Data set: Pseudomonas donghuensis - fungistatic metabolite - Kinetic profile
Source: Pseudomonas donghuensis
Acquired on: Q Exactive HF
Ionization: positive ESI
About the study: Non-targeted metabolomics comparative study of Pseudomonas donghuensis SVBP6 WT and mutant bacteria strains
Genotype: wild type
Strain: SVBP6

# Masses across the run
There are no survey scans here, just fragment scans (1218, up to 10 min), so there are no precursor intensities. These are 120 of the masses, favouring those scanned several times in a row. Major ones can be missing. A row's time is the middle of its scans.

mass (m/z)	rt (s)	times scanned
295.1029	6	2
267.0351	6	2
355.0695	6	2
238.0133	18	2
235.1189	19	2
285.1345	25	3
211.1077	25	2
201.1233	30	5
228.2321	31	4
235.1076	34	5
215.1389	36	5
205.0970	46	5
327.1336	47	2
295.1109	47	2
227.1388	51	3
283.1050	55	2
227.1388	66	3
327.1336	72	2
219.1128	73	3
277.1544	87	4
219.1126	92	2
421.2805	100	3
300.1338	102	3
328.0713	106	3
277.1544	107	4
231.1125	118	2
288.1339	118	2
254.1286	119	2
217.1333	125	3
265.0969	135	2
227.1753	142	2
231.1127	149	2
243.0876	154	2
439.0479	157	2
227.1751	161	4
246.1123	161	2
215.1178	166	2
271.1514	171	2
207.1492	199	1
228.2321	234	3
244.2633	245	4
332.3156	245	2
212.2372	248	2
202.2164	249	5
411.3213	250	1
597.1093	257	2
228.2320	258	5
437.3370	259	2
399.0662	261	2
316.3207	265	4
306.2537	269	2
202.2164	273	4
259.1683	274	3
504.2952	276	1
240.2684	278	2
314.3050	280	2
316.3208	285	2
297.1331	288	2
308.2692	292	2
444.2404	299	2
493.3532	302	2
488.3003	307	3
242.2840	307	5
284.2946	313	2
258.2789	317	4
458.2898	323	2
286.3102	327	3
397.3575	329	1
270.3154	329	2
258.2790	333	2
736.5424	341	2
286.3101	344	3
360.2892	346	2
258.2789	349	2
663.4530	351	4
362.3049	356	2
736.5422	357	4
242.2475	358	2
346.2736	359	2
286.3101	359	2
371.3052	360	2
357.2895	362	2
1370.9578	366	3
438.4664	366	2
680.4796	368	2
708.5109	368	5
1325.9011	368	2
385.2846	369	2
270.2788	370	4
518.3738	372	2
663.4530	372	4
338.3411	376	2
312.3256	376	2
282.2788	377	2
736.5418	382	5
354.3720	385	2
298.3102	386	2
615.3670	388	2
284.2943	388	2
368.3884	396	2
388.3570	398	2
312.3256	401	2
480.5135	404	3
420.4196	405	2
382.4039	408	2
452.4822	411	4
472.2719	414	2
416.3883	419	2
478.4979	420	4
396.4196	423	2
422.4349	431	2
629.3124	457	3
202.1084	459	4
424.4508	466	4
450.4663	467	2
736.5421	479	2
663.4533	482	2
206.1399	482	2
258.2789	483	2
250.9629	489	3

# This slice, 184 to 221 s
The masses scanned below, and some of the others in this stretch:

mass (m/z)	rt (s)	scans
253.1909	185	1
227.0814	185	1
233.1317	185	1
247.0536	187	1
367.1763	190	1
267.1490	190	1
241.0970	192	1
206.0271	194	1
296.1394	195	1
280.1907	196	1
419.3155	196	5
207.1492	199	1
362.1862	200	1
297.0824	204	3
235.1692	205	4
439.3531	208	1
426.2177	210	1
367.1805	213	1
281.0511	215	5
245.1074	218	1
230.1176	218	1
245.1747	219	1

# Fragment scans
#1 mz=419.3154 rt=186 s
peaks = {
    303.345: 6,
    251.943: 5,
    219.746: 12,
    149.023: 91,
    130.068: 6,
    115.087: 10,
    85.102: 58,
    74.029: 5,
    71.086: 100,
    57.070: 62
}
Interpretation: Likely formula C26H42O4 ([M+H]+, ion C26H43O4+). Estimated probability 0.97. Likely class: Benzene and substituted derivatives.
Assigned peaks:
  149.023 C8H5O3+
  85.102 C6H13+
  71.086 C5H11+
  57.070 C4H9+

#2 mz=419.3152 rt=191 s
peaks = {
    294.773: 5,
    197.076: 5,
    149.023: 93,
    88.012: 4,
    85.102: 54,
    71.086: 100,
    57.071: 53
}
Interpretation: Likely formula C26H42O4 ([M+H]+, ion C26H43O4+). Estimated probability 0.98. Likely class: Benzene and substituted derivatives.
Assigned peaks:
  149.023 C8H5O3+
  85.102 C6H13+
  71.086 C5H11+
  57.071 C4H9+

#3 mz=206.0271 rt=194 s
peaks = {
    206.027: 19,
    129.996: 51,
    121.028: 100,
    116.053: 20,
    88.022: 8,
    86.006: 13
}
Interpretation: Composition C10H8NO2S+; not identified further. Estimated probability 0.98. Likely class: Organooxygen compounds.
Assigned peaks:
  206.027 C10H8NO2S+ (precursor)
  129.996 C4H4NO2S+ (loss of C6H4)
  121.028 C7H5O2+ (loss of C3H3NS)
  86.006 C3H4NS+

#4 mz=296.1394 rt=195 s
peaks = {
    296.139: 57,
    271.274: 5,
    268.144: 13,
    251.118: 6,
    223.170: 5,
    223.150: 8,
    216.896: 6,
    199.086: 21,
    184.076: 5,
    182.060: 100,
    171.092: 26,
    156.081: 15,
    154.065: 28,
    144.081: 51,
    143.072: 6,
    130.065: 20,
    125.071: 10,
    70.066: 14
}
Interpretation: Likely formula C17H17N3O2 ([M+H]+, ion C17H18N3O2+). Estimated probability 0.98.
Assigned peaks:
  296.139 C17H18N3O2+ (precursor)
  268.144 C16H18N3O+ (loss of CO)
  251.118 C16H15N2O+ (loss of CH3NO)
  199.086 C12H11N2O+ (loss of C5H7NO)
  184.076 C12H10NO+
  182.060 C12H8NO+
  171.092 C11H11N2+
  156.081 C11H10N+
  154.065 C11H8N+
  144.081 C10H10N+
  130.065 C9H8N+
  125.071 C6H9N2O+
  70.066 C4H8N+
Chance of each structure for C17H17N3O2 [M+H]+:
  O=C1C2Cc3c([nH]c4ccccc34)CN2C(=O)C2CCCN12 (48%)
  Cc1[nH]c2ccccc2c1C=C1NC(=O)C2CCCN2C1=O (5%)
  O=C1C2Cc3c([nH]c4ccccc34)CN2C(=O)CN1C1CC1 (4%)
  other (43%)

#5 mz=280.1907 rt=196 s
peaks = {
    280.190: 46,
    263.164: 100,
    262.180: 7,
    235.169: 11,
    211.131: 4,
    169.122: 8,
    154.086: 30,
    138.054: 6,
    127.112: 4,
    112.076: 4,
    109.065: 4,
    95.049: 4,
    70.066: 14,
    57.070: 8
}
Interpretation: Composition C16H26NO3+; not identified further. Estimated probability 1.00.
Assigned peaks:
  280.190 C16H26NO3+ (precursor)
  263.164 C16H23O3+ (loss of NH3)
  262.180 C16H24NO2+ (loss of H2O)
  235.169 C15H23O2+ (loss of CH3NO)
  169.122 C10H17O2+
  154.086 C8H12NO2+
  138.054 C7H8NO2+
  127.112 C8H15O+
  112.076 C6H10NO+
  109.065 C7H9O+
  95.049 C6H7O+
  70.066 C4H8N+
  57.070 C4H9+

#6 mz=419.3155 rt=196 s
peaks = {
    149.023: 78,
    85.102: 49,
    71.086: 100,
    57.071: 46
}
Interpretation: Likely formula C26H42O4 ([M+H]+, ion C26H43O4+). Estimated probability 0.98. Likely class: Benzene and substituted derivatives.
Assigned peaks:
  149.023 C8H5O3+
  85.102 C6H13+
  71.086 C5H11+
  57.071 C4H9+

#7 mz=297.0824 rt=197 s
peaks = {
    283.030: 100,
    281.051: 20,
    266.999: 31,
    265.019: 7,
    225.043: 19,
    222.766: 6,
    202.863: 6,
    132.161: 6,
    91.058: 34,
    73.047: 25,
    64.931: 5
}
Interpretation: Likely iron adduct ion: FeC10H25O4S+. Estimated probability 0.68.

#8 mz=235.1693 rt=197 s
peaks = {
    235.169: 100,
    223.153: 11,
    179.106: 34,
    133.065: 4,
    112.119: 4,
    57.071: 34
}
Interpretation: Likely formula C15H22O2 ([M+H]+, ion C15H23O2+). Estimated probability 0.90.
Assigned peaks:
  235.169 C15H23O2+ (precursor)
  179.106 C11H15O2+ (loss of C4H8)
  133.065 C9H9O+
  57.071 C4H9+
Chance of each structure for C15H22O2 [M+H]+:
  CCc1ccc(C(=O)OC(CC)C(C)C)cc1 (42%)
  3,5-Ditert-butyl-4-hydroxybenzaldehyde, CC(C)(C)c1cc(C=O)cc(C(C)(C)C)c1O (16%)
  other (42%)

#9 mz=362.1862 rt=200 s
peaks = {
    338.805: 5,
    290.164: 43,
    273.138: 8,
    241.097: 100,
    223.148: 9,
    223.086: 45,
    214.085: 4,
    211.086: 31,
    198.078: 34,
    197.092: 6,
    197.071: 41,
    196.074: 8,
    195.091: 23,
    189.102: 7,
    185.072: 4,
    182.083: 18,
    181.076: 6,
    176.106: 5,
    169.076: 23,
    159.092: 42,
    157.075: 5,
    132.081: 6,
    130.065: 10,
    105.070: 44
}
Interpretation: Ion formula probably C22H24N3O2+. Estimated probability 0.67.
Assigned peaks:
  273.138 C19H17N2+ (loss of C3H7NO2)
  241.097 C14H13N2O2+
  223.148 C17H19+
  223.086 C14H11N2O+
  211.086 C13H11N2O+
  198.078 C12H10N2O+•
  197.071 C12H9N2O+
  195.091 C13H11N2+
  189.102 C11H13N2O+
  185.072 C11H9N2O+
  182.083 C12H10N2+•
  181.076 C12H9N2+
  176.106 C11H14NO+
  169.076 C11H9N2+
  159.092 C10H11N2+
  157.075 C10H9N2+
  132.081 C9H10N+
  130.065 C9H8N+
  105.070 C8H9+

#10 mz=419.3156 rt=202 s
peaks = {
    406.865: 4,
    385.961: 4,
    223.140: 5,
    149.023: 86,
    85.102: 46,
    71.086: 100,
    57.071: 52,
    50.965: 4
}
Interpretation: Likely formula C26H42O4 ([M+H]+, ion C26H43O4+). Estimated probability 0.98. Likely class: Benzene and substituted derivatives.
Assigned peaks:
  149.023 C8H5O3+
  85.102 C6H13+
  71.086 C5H11+
  57.071 C4H9+

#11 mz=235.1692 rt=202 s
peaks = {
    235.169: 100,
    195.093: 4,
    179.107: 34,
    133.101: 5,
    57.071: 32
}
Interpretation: [M+H]+ of C15H22O2, probably 3,5-Ditert-butyl-4-hydroxybenzaldehyde, CC(C)(C)c1cc(C=O)cc(C(C)(C)C)c1O. Estimated probability 0.88.
Assigned peaks:
  235.169 C15H23O2+ (precursor)
  179.107 C11H15O2+ from *c1cc(C=O)cc(C(C)(C)C)c1O
  133.101 C10H13+
  57.071 C4H9+ from *C(C)(C)C
Chance of each structure for C15H22O2 [M+H]+:
  3,5-Ditert-butyl-4-hydroxybenzaldehyde, CC(C)(C)c1cc(C=O)cc(C(C)(C)C)c1O (88%)
  3,5-Di-tert-butylsalicylaldehyde, CC(C)(C)c1cc(C=O)c(O)c(C(C)(C)C)c1 (6%)
  other (6%)

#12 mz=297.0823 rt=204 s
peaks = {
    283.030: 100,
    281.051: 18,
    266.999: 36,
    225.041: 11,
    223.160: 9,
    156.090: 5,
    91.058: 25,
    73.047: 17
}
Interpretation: Likely iron adduct ion: FeC10H25O4S+. Estimated probability 0.68.

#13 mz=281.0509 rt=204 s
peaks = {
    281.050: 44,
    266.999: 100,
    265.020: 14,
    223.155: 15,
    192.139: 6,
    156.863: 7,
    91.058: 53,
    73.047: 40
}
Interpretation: Likely siloxane background ion. Estimated probability 0.95.

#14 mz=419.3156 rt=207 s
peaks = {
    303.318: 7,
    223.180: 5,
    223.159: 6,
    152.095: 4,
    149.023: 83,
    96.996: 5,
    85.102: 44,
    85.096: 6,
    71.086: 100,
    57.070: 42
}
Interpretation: Likely formula C26H42O4 ([M+H]+, ion C26H43O4+). Estimated probability 0.97. Likely class: Benzene and substituted derivatives.
Assigned peaks:
  149.023 C8H5O3+
  85.102 C6H13+
  71.086 C5H11+
  57.070 C4H9+

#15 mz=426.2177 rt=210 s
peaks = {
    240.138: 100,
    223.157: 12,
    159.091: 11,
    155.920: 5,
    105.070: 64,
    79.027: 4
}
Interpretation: Fragments with one fitting formula: 159.091 C10H11N2+, 105.070 C8H9+. Candidate ion formulas, none certain: C27H28N3O2+, score 0.40. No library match.

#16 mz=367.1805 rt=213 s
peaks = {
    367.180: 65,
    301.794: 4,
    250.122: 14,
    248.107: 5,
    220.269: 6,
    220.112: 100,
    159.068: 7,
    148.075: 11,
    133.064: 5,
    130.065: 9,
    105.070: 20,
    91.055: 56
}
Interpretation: Candidate ion formulas, none certain: C25H23N2O+, score 0.76. If right, neutral C25H22N2O, [M+H]+. Under C25H23N2O+: peaks explained: 250.122 C17H16NO+, 248.107 C17H14NO+, 220.112 C16H14N+, 148.075 C9H10NO+, 133.064 C9H9O+, 130.065 C9H8N+, 105.070 C8H9+, 91.055 C7H7+. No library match.

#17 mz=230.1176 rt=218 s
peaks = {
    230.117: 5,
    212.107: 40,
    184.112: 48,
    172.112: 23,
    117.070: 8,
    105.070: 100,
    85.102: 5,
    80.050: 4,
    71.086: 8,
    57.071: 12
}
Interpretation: Likely formula C14H15NO2 ([M+H]+, ion C14H16NO2+). Estimated probability 0.98.
Assigned peaks:
  230.117 C14H16NO2+ (precursor)
  212.107 C14H14NO+ (loss of H2O)
  184.112 C13H14N+ (loss of CH2O2)
  172.112 C12H14N+ (loss of C2H2O2)
  117.070 C9H9+
  105.070 C8H9+
  80.050 C5H6N+
  71.086 C5H11+
  57.071 C4H9+

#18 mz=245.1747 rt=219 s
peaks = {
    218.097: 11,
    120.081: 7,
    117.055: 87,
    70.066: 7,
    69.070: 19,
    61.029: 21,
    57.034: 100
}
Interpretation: Likely formula C13H24O4 ([M+H]+, ion C13H25O4+). Estimated probability 0.89.
Assigned peaks:
  117.055 C5H9O3+
  69.070 C5H9+
  61.029 C2H5O2+
  57.034 C3H5O+

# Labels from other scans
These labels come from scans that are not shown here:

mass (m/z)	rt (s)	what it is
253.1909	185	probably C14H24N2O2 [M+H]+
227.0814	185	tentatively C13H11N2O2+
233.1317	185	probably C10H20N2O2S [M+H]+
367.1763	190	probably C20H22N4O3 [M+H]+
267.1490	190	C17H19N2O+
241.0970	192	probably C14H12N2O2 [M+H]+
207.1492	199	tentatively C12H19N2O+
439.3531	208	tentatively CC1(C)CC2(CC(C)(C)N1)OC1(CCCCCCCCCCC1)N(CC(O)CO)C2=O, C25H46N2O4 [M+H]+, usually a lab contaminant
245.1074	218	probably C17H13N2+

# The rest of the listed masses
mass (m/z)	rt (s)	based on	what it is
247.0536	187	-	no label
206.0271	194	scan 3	C10H8NO2S+
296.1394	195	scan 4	probably C17H17N3O2 [M+H]+
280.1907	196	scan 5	C16H26NO3+
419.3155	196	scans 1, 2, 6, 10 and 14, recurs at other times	probably C26H42O4 [M+H]+ (perhaps background, or a peak's tail)
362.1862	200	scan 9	tentatively C22H24N3O2+
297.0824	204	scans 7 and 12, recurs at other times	probably an iron adduct ion (perhaps background, or a peak's tail)
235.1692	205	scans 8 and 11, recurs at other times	likely 3,5-Ditert-butyl-4-hydroxybenzaldehyde, C15H22O2 [M+H]+, usually a lab contaminant (perhaps background, or a peak's tail)
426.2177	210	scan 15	no label
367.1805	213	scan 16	no label
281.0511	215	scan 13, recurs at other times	probably a siloxane background ion (perhaps background, or a peak's tail)
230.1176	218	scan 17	probably C14H15NO2 [M+H]+
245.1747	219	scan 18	probably C13H24O4 [M+H]+